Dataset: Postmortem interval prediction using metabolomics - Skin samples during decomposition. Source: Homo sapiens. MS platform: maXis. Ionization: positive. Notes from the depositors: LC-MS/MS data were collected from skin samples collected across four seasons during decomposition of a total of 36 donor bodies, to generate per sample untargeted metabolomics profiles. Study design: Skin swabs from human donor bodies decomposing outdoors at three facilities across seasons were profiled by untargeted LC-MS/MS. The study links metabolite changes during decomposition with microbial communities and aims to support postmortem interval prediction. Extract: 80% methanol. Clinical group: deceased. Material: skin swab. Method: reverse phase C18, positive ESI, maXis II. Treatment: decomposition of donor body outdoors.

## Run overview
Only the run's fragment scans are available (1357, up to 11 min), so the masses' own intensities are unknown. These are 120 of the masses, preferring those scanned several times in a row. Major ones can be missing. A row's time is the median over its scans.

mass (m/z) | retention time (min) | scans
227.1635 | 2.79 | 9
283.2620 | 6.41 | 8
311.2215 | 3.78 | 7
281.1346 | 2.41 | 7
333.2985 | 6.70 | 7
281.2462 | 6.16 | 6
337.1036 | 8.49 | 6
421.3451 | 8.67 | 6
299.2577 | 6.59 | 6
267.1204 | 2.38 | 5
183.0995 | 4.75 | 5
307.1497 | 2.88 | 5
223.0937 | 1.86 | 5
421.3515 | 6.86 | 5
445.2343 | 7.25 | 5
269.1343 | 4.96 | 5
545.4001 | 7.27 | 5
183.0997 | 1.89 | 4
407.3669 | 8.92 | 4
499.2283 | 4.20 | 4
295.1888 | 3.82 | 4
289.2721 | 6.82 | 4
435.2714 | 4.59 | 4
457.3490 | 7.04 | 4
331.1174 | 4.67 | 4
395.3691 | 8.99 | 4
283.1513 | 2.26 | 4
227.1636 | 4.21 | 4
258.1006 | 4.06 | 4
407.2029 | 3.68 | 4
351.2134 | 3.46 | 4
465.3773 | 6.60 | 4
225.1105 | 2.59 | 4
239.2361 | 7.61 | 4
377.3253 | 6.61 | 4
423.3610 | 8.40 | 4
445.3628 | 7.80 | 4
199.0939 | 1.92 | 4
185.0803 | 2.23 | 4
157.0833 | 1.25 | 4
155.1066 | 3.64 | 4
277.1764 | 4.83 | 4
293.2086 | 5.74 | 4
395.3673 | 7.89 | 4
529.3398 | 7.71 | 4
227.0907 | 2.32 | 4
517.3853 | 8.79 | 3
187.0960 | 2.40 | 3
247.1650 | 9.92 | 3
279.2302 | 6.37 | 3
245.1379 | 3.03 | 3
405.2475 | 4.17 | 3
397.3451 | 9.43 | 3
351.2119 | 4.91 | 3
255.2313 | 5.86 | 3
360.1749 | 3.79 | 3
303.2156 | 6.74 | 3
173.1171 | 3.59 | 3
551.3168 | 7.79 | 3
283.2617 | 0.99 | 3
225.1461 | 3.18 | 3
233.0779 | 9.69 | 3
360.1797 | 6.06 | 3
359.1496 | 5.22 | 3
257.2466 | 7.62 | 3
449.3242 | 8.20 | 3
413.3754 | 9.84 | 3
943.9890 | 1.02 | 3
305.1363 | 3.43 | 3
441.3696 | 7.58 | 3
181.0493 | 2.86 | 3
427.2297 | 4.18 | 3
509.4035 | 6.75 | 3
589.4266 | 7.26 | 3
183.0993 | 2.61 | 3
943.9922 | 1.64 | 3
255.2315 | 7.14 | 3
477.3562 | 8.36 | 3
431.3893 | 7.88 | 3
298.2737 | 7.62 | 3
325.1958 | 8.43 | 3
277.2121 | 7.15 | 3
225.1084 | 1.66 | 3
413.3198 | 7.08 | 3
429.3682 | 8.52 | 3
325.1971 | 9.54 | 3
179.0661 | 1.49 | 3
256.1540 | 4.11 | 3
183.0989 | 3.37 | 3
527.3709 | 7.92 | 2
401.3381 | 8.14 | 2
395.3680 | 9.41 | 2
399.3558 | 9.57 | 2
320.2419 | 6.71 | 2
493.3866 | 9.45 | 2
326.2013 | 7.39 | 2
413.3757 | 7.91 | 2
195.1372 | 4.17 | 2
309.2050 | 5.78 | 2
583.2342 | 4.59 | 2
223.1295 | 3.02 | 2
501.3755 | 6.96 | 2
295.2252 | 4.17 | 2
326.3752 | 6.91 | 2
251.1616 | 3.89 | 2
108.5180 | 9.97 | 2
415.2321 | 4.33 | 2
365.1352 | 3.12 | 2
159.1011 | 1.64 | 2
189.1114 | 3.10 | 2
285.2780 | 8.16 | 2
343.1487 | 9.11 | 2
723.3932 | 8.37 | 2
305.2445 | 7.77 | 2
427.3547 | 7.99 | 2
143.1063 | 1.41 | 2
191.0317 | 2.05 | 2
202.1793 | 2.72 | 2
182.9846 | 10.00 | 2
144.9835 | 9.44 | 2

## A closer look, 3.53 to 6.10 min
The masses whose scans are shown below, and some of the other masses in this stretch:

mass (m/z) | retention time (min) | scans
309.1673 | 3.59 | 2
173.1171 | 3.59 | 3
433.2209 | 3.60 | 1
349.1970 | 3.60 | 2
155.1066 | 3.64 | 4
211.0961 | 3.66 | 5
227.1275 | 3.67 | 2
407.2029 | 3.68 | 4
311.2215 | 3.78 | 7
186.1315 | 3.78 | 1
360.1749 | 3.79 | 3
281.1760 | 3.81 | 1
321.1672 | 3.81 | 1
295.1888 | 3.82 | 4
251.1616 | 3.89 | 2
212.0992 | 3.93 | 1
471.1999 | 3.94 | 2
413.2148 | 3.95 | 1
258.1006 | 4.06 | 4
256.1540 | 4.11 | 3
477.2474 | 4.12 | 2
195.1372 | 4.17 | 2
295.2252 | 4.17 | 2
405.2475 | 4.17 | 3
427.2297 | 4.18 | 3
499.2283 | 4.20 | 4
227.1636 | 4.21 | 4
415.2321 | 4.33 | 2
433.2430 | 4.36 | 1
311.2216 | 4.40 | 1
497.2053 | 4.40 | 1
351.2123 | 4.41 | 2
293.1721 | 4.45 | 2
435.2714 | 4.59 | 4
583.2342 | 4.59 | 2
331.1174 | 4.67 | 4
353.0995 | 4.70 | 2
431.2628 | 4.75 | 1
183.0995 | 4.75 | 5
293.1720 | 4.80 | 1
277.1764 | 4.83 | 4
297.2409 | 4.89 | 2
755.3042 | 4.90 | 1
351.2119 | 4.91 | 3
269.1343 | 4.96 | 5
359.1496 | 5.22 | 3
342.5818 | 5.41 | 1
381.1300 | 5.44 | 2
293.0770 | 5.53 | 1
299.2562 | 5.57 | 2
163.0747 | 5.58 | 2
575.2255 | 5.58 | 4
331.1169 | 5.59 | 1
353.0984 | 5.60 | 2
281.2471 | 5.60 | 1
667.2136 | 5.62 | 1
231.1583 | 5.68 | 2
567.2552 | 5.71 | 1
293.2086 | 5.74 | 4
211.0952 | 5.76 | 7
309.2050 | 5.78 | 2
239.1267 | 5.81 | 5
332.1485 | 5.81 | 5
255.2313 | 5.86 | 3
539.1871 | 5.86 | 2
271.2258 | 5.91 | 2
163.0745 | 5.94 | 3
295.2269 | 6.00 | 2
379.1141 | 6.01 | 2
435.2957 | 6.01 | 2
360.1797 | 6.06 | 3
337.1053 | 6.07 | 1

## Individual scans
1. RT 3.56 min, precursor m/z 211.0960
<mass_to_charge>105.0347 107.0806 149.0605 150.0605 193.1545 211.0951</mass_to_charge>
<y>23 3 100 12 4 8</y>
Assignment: Likely 2-(2-Hydroxyethoxy)ethyl benzoate, O=C(OCCOCCO)c1ccccc1 (C11H14O4, [M+H]+). (p = 0.74). Likely class: Benzene and substituted derivatives. A better scan would help confirm this.
Assigned peaks:
- m/z 105.0347 C7H5O+ benzoyl
- m/z 149.0605 C9H9O2+ loss of C2H6O2
- m/z 211.0951 C11H15O4+ (precursor)
Candidates for C11H14O4 [M+H]+, with the chance of each:
- 2-(2-Hydroxyethoxy)ethyl benzoate, O=C(OCCOCCO)c1ccccc1 0.74
- none of these 0.26

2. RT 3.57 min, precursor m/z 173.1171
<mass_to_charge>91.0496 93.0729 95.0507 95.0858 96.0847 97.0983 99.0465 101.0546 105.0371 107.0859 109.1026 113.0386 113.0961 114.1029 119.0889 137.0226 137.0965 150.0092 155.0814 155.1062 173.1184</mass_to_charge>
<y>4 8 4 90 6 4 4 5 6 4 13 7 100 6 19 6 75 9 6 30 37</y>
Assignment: C9H17O3+; most likely C9H16O3 as [M+H]+. No structure assigned. A better scan would help confirm this. (p = 0.86).
Assigned peaks:
- m/z 95.0858 C7H11+ loss of C2H6O3
- m/z 109.1026 C8H13+ loss of CH2O2 + H2O
- m/z 113.0961 C7H13O+ loss of C2H4O2
- m/z 137.0965 C9H13O+ loss of 2 H2O
- m/z 155.1062 C9H15O2+ loss of H2O
- m/z 173.1184 C9H17O3+ (precursor)

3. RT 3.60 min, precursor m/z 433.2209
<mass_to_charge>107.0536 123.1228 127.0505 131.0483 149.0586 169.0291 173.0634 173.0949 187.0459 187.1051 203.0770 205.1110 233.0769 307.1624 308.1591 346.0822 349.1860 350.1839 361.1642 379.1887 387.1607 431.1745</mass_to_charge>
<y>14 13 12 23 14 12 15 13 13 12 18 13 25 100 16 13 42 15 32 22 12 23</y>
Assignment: The ion is C24H33O7+. A better scan would help confirm this. Much of the strong signal is not assigned to this ion.

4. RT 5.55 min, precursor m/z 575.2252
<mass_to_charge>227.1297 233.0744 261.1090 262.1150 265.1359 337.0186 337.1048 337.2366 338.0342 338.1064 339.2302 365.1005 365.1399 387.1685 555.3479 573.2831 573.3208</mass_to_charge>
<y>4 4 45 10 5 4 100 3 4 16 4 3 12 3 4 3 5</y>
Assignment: Tentative composition C31H36NaO9+. (p = 0.60).
Assigned peaks:
- m/z 261.1090 C13H18NaO4+

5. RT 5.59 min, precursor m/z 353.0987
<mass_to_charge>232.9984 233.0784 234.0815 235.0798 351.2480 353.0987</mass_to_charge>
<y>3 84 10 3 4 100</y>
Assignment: C18H18NaO6+; most likely C18H18O6 as [M+Na]+. No structure assigned. A better scan would help confirm this. (p = 0.83).
Candidates for C18H18O6 [M+Na]+, with the chance of each:
- O=C(OCCOCCOC(=O)c1ccccc1O)c1ccccc1 (in silico) 0.18
- none of these 0.82

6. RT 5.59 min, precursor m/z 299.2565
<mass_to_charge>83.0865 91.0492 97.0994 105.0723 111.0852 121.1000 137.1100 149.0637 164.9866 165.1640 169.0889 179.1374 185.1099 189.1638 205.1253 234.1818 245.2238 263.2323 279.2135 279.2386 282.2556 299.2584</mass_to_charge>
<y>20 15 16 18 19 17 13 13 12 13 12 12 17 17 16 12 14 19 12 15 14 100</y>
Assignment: Tentative composition C18H35O3+. Much of the strong signal is not assigned to this ion.

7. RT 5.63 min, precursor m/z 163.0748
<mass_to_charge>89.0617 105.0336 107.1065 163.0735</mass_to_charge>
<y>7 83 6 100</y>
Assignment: C10H11O2+; most likely C10H10O2 as [M+H]+. No structure assigned. (p = 0.84).
Assigned peaks:
- m/z 105.0336 C7H5O+ loss of C3H6O
Candidates for C10H10O2 [M+H]+, with the chance of each:
- Allyl benzoate, C=CCOC(=O)c1ccccc1 0.35
- 1-(7-methoxycyclohepta-1,3,4,6-tetraen-1-yl)ethanone, COC1=CC=C=CC=C1C(C)=O 0.14
- Benzoylacetone, CC(=O)CC(=O)c1ccccc1 0.09
- none of these 0.42

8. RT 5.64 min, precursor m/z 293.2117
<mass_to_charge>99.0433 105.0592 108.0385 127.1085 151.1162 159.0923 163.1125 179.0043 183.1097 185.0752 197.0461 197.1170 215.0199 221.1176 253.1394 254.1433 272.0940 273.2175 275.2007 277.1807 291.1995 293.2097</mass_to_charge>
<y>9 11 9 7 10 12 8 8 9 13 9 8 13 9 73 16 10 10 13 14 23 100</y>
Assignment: Tentative composition C18H29O3+. A better scan would help confirm this. Much of the strong signal is not assigned to this ion.

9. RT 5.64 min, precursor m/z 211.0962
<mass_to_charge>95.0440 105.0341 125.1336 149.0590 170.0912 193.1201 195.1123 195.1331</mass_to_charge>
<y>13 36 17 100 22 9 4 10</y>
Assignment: Likely 2-(2-Hydroxyethoxy)ethyl benzoate, O=C(OCCOCCO)c1ccccc1 (C11H14O4, [M+H]+). (p = 0.70).
Assigned peaks:
- m/z 105.0341 C7H5O+ benzoyl
- m/z 149.0590 C9H9O2+ loss of C2H6O2
Candidates for C11H14O4 [M+H]+, with the chance of each:
- 2-(2-Hydroxyethoxy)ethyl benzoate, O=C(OCCOCCO)c1ccccc1 0.70
- none of these 0.30

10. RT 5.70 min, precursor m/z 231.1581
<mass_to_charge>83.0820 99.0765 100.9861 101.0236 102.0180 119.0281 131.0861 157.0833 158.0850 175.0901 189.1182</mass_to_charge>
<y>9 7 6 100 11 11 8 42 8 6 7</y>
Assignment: Likely Dibutyl succinate, CCCCOC(=O)CCC(=O)OCCCC (C12H22O4, [M+H]+). (p = 0.78). Likely class: Fatty Acyls. A better scan would help confirm this.
Assigned peaks:
- m/z 101.0236 C4H5O3+
- m/z 131.0861 C10H11+
Candidates for C12H22O4 [M+H]+, with the chance of each:
- Dibutyl succinate, CCCCOC(=O)CCC(=O)OCCCC 0.78
- none of these 0.22

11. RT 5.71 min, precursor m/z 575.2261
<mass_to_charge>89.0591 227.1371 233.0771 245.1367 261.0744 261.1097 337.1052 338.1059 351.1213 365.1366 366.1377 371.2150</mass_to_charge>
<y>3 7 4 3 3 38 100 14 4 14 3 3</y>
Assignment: Tentative composition C31H36NaO9+. (p = 0.60)

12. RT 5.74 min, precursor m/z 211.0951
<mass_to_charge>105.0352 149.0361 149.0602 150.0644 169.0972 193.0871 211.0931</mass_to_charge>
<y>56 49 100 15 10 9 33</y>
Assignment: Likely 2-(2-Hydroxyethoxy)ethyl benzoate, O=C(OCCOCCO)c1ccccc1 (C11H14O4, [M+H]+). (p = 0.73). Likely class: Benzene and substituted derivatives.
Assigned peaks:
- m/z 105.0352 C7H5O+ benzoyl
- m/z 149.0602 C9H9O2+ loss of C2H6O2
- m/z 193.0871 C11H13O3+ loss of H2O
Candidates for C11H14O4 [M+H]+, with the chance of each:
- 2-(2-Hydroxyethoxy)ethyl benzoate, O=C(OCCOCCO)c1ccccc1 0.73
- none of these 0.27

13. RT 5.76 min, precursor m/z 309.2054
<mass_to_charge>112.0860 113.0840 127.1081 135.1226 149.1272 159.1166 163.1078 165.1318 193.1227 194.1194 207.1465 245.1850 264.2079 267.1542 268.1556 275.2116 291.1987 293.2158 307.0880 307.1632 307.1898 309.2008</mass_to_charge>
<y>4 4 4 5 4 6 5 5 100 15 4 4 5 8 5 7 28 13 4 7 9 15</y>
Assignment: Tentative composition C18H29O4+. (p = 0.58).
Assigned peaks:
- m/z 159.1166 C12H15+
- m/z 193.1227 C12H17O2+
- m/z 291.1987 C18H27O3+ loss of H2O

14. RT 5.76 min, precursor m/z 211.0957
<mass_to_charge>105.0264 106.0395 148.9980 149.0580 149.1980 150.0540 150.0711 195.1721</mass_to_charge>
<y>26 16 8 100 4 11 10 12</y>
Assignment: The ion is C11H15O4+. A better scan would help confirm this. Much of the strong signal is not assigned to this ion.

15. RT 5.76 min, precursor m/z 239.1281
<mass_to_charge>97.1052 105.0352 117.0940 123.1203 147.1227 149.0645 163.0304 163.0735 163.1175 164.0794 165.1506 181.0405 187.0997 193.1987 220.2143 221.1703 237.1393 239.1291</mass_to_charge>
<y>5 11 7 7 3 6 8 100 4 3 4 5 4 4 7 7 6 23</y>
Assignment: The ion is C13H19O4+. A better scan would help confirm this. Much of the strong signal is not assigned to this ion.

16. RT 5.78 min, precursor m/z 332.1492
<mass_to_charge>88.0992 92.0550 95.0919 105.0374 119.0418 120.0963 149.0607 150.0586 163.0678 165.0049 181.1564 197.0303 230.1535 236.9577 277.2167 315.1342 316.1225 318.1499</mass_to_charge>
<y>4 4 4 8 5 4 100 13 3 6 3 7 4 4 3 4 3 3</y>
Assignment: The ion is C18H22NO5+. A better scan would help confirm this. (p = 0.90).
Assigned peaks:
- m/z 149.0607 C9H9O2+
- m/z 230.1535 C15H20NO+

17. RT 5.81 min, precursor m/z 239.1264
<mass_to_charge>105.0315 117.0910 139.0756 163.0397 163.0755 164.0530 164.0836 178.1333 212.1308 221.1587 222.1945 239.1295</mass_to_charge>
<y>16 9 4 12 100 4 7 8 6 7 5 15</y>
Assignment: C13H19O4+; most likely C13H18O4 as [M+H]+. No structure assigned. (p = 0.89). Likely class: Benzene and substituted derivatives. A better scan would help confirm this.
Assigned peaks:
- m/z 117.0910 C6H13O2+
- m/z 163.0755 C10H11O2+ loss of C3H8O2
- m/z 239.1295 C13H19O4+ (precursor)

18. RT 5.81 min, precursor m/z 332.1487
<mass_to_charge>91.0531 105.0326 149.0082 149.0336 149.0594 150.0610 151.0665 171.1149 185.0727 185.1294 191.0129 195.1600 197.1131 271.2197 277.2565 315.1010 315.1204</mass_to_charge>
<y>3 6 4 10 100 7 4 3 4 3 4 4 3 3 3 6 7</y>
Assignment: Tentative composition C18H22NO5+. A better scan would help confirm this. (p = 0.86).
Assigned peaks:
- m/z 105.0326 C7H5O+
- m/z 149.0594 C9H9O2+
- m/z 315.1204 C18H19O5+ loss of NH3

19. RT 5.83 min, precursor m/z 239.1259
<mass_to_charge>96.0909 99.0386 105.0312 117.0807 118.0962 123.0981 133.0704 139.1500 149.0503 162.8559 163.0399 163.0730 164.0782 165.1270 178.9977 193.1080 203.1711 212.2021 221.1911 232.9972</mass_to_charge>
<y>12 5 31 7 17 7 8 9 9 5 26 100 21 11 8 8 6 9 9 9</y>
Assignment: The ion is C13H19O4+. A better scan would help confirm this. Much of the strong signal is not assigned to this ion.

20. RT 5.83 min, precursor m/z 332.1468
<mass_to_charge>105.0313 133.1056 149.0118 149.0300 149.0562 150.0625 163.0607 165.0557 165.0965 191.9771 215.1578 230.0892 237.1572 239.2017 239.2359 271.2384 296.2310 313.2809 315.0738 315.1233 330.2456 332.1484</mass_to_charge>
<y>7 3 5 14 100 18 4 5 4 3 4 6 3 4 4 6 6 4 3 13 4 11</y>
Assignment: Tentative composition C18H22NO5+. A better scan would help confirm this. Much of the strong signal is not assigned to this ion.

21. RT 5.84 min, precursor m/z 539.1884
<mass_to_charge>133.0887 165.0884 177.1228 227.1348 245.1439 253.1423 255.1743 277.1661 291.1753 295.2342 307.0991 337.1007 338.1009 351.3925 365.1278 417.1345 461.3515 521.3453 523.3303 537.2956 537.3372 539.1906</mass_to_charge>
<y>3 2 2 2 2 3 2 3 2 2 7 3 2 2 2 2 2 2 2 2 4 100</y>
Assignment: The ion is C27H32NaO10+. This ion alone may not settle the call.

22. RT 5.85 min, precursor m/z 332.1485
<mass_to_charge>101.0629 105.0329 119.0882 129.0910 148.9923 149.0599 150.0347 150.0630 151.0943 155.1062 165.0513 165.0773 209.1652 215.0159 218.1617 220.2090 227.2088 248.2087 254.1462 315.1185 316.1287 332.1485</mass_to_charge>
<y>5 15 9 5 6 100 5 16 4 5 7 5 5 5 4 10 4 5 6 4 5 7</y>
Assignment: [M+NH4]+ of C18H18O5: Diethylene glycol dibenzoate, O=C(OCCOCCOC(=O)c1ccccc1)c1ccccc1. (p = 0.91). Likely class: Benzene and substituted derivatives. A better scan would help confirm this.
Assigned peaks:
- m/z 105.0329 C7H5O+ benzoyl
- m/z 129.0910 C7H13O2+
- m/z 149.0599 C9H9O2+
- m/z 155.1062 C9H15O2+
- m/z 165.0773 C6H13O5+
- m/z 332.1485 C18H22NO5+ (precursor)
Candidates for C18H18O5 [M+NH4]+, with the chance of each:
- Diethylene glycol dibenzoate, O=C(OCCOCCOC(=O)c1ccccc1)c1ccccc1 0.91
- none of these 0.09

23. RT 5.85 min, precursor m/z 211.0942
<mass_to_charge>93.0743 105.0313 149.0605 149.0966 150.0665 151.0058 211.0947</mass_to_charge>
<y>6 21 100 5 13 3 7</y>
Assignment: Likely 2-(2-Hydroxyethoxy)ethyl benzoate, O=C(OCCOCCO)c1ccccc1 (C11H14O4, [M+H]+). (p = 0.75). Likely class: Benzene and substituted derivatives.
Assigned peaks:
- m/z 149.0605 C9H9O2+ loss of C2H6O2
- m/z 149.0966 C10H13O+ loss of CH2O3
- m/z 211.0947 C11H15O4+ (precursor)
Candidates for C11H14O4 [M+H]+, with the chance of each:
- 2-(2-Hydroxyethoxy)ethyl benzoate, O=C(OCCOCCO)c1ccccc1 0.75
- none of these 0.25

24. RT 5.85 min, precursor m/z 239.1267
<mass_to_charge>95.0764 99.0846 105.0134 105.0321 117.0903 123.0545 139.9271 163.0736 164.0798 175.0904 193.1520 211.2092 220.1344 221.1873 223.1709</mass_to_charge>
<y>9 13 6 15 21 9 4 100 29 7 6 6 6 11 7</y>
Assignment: Tentative composition C13H19O4+. A better scan would help confirm this. Much of the strong signal is not assigned to this ion.

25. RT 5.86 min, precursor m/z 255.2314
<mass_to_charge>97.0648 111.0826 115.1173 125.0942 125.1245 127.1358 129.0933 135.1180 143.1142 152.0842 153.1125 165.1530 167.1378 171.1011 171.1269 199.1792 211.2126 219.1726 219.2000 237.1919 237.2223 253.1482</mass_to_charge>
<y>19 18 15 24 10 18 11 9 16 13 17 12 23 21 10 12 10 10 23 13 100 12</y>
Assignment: A weak lead: FA 16:1, C16H30O2, [M+H]+. Much of the strong signal is not assigned to this ion.

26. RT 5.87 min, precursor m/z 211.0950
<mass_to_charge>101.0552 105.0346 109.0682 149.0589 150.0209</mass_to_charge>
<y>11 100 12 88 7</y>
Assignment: [M+H]+ of C11H14O4; best candidate, uncertain: 2-(2-Hydroxyethoxy)ethyl benzoate, O=C(OCCOCCO)c1ccccc1. (p = 0.56). Likely class: Benzene and substituted derivatives.
Assigned peaks:
- m/z 105.0346 C7H5O+
- m/z 149.0589 C9H9O2+ loss of C2H6O2
Candidates for C11H14O4 [M+H]+, with the chance of each:
- 2-(2-Hydroxyethoxy)ethyl benzoate, O=C(OCCOCCO)c1ccccc1 0.56
- 2-(methoxymethoxy)ethyl benzoate, COCOCCOC(=O)c1ccccc1 0.07
- none of these 0.37

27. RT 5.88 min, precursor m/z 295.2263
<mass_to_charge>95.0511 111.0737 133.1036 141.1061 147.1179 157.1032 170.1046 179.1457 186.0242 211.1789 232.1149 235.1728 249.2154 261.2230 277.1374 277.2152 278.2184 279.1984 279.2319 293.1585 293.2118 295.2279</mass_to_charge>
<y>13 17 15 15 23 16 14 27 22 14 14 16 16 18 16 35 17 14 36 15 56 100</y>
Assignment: Tentative composition C18H31O3+.

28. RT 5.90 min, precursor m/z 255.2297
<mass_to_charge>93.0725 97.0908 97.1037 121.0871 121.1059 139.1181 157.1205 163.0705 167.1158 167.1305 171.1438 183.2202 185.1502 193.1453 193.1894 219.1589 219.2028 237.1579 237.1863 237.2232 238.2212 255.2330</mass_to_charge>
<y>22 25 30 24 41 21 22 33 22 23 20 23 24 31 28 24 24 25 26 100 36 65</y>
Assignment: A weak lead: FA 16:1, C16H30O2, [M+H]+. Much of the strong signal is not assigned to this ion.

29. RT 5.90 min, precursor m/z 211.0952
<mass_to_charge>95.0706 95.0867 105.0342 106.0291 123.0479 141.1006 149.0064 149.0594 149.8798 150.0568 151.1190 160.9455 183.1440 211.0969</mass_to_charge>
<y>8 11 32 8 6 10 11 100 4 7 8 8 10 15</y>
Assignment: Likely 2-(2-Hydroxyethoxy)ethyl benzoate, O=C(OCCOCCO)c1ccccc1 (C11H14O4, [M+H]+). (p = 0.76). Likely class: Benzene and substituted derivatives. A better scan would help confirm this.
Assigned peaks:
- m/z 95.0867 C7H11+
- m/z 105.0342 C7H5O+ benzoyl
- m/z 149.0594 C9H9O2+ loss of C2H6O2
- m/z 211.0969 C11H15O4+ (precursor)
Candidates for C11H14O4 [M+H]+, with the chance of each:
- 2-(2-Hydroxyethoxy)ethyl benzoate, O=C(OCCOCCO)c1ccccc1 0.76
- none of these 0.24

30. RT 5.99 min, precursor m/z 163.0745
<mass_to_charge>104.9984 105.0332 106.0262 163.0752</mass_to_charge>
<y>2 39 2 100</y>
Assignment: C10H11O2+; most likely C10H10O2 as [M+H]+. No structure assigned. (p = 0.84).
Assigned peaks:
- m/z 105.0332 C7H5O+ loss of C3H6O
- m/z 163.0752 C10H11O2+ (precursor)
Candidates for C10H10O2 [M+H]+, with the chance of each:
- Allyl benzoate, C=CCOC(=O)c1ccccc1 0.35
- Benzoylacetone, CC(=O)CC(=O)c1ccccc1 0.09
- 1-(7-methoxycyclohepta-1,3,4,6-tetraen-1-yl)ethanone, COC1=CC=C=CC=C1C(C)=O 0.04
- none of these 0.52

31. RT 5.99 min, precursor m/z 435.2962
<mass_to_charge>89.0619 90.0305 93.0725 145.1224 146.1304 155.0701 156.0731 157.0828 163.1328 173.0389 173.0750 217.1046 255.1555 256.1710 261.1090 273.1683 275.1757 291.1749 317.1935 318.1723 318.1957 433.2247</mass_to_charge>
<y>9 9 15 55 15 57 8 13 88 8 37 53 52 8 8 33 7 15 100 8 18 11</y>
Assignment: Tentatively Bis[2-(2-butoxyethoxy)ethyl] hexandioate, CCCCOCCOCCOC(=O)CCCCC(=O)OCCOCCOCCCC or a related isomer (C22H42O8, [M+H]+). A better scan would help confirm this. (p = 0.54).
Assigned peaks:
- m/z 145.1224 C8H17O2+
- m/z 155.0701 C8H11O3+
- m/z 163.1328 C8H19O3+
- m/z 273.1683 C14H25O5+
- m/z 317.1935 C16H29O6+
Candidates for C22H42O8 [M+H]+, with the chance of each:
- Bis[2-(2-butoxyethoxy)ethyl] hexandioate, CCCCOCCOCCOC(=O)CCCCC(=O)OCCOCCOCCCC 0.25
- CCCCCCCCCCCC(=O)OCC(O)C1OCC(OCCO)C1OCCO 0.04
- CCCCOCCOCCOC(=O)CCCC(CCOCCOCCCC)C(=O)O 0.03
- none of these 0.68

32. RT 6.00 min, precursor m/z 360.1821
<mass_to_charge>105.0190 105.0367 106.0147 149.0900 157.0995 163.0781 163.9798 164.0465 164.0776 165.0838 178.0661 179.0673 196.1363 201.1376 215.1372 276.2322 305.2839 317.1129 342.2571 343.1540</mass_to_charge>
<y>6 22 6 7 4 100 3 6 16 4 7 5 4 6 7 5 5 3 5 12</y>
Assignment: The ion is C20H26NO5+. A better scan would help confirm this. Much of the strong signal is not assigned to this ion.

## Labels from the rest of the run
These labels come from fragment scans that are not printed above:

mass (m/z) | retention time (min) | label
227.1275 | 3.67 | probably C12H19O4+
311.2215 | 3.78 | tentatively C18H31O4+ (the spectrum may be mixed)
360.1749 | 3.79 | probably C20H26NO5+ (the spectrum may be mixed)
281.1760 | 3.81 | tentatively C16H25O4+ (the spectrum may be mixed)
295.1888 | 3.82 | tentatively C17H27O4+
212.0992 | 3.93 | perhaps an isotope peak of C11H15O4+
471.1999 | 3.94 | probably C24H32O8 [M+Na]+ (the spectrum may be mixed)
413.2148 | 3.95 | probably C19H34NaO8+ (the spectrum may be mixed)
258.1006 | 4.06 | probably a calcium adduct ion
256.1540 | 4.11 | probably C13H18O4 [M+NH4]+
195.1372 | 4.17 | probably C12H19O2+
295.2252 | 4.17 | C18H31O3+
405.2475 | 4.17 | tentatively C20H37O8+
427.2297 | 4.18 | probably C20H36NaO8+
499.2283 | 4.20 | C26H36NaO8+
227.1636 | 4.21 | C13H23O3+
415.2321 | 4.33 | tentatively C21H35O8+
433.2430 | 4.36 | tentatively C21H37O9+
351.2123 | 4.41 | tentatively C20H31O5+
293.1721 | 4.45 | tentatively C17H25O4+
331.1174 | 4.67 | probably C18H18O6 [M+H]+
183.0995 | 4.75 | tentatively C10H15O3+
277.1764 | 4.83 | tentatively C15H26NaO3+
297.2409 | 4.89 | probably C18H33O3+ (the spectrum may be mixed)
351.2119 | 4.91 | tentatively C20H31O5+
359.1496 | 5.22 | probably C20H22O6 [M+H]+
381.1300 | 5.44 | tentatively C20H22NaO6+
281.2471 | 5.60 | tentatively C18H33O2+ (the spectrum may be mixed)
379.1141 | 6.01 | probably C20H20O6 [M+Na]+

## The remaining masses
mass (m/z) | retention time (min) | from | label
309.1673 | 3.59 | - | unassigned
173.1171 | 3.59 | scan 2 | probably C9H16O3 [M+H]+
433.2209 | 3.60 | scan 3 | probably C24H33O7+ (the spectrum may be mixed)
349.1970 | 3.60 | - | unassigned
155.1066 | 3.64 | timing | probably [M+H-H2O]+ of the molecule that gives 173.1171 (C9H16O3)
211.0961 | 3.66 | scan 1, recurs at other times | likely 2-(2-Hydroxyethoxy)ethyl benzoate, C11H14O4 [M+H]+, usually a lab contaminant (perhaps background, or a peak's tail)
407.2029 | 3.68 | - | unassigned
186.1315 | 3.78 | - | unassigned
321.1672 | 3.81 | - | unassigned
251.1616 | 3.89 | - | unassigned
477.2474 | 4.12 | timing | probably [2M+H]+ of the molecule that gives 256.1540 (C13H18O4)
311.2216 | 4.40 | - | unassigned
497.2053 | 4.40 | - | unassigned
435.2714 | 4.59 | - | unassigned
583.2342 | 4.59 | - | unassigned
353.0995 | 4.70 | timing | probably [M+Na]+ of the molecule that gives 331.1174 (C18H18O6)
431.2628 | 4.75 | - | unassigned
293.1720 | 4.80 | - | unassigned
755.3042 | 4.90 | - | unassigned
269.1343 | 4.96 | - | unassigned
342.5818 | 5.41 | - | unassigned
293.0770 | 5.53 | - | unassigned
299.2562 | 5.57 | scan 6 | tentatively C18H35O3+ (the spectrum may be mixed)
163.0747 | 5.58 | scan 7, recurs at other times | probably C10H10O2 [M+H]+ (perhaps background, or a peak's tail)
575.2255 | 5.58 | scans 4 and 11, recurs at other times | tentatively C31H36NaO9+ (perhaps background, or a peak's tail)
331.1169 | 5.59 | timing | probably [M+H]+ of the molecule that gives 353.0984 (C18H18O6)
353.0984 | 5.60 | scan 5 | probably C18H18O6 [M+Na]+
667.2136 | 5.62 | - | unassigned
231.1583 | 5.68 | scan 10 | likely Dibutyl succinate, C12H22O4 [M+H]+, usually a lab contaminant
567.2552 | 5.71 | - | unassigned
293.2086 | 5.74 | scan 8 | tentatively C18H29O3+ (the spectrum may be mixed)
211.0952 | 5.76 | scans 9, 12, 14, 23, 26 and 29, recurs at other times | likely 2-(2-Hydroxyethoxy)ethyl benzoate, C11H14O4 [M+H]+, usually a lab contaminant (perhaps background, or a peak's tail)
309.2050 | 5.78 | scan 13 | tentatively C18H29O4+
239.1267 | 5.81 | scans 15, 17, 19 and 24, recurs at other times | probably C13H18O4 [M+H]+ (perhaps background, or a peak's tail)
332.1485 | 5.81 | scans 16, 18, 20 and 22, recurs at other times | likely Diethylene glycol dibenzoate, C18H18O5 [M+NH4]+, usually a lab contaminant (perhaps background, or a peak's tail)
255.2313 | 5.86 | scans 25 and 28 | tentatively FA 16:1, C16H30O2 [M+H]+ (the spectrum may be mixed)
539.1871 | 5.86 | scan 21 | probably C27H32NaO10+
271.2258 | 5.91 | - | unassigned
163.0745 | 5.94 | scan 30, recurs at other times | probably C10H10O2 [M+H]+ (perhaps background, or a peak's tail)
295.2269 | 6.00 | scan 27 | tentatively C18H31O3+
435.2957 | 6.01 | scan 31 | tentatively Bis[2-(2-butoxyethoxy)ethyl] hexandioate or an isomer, C22H42O8 [M+H]+, usually a lab contaminant
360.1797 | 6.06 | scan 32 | probably C20H26NO5+ (the spectrum may be mixed)
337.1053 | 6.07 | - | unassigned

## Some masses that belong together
- At 3.59 min, 2 masses probably come from one molecule, C9H16O3: 173.1171 [M+H]+ and 155.1066 [M+H-H2O]+.
- At 4.11 min, 2 masses probably come from one molecule, C13H18O4: 256.1540 [M+NH4]+ and 477.2474 [2M+H]+.
- At 4.67 min, 2 masses probably come from one molecule, C18H18O6: 331.1174 [M+H]+ and 353.0995 [M+Na]+.
- At 5.60 min, 2 masses probably come from one molecule, C18H18O6: 353.0984 [M+Na]+ and 331.1169 [M+H]+.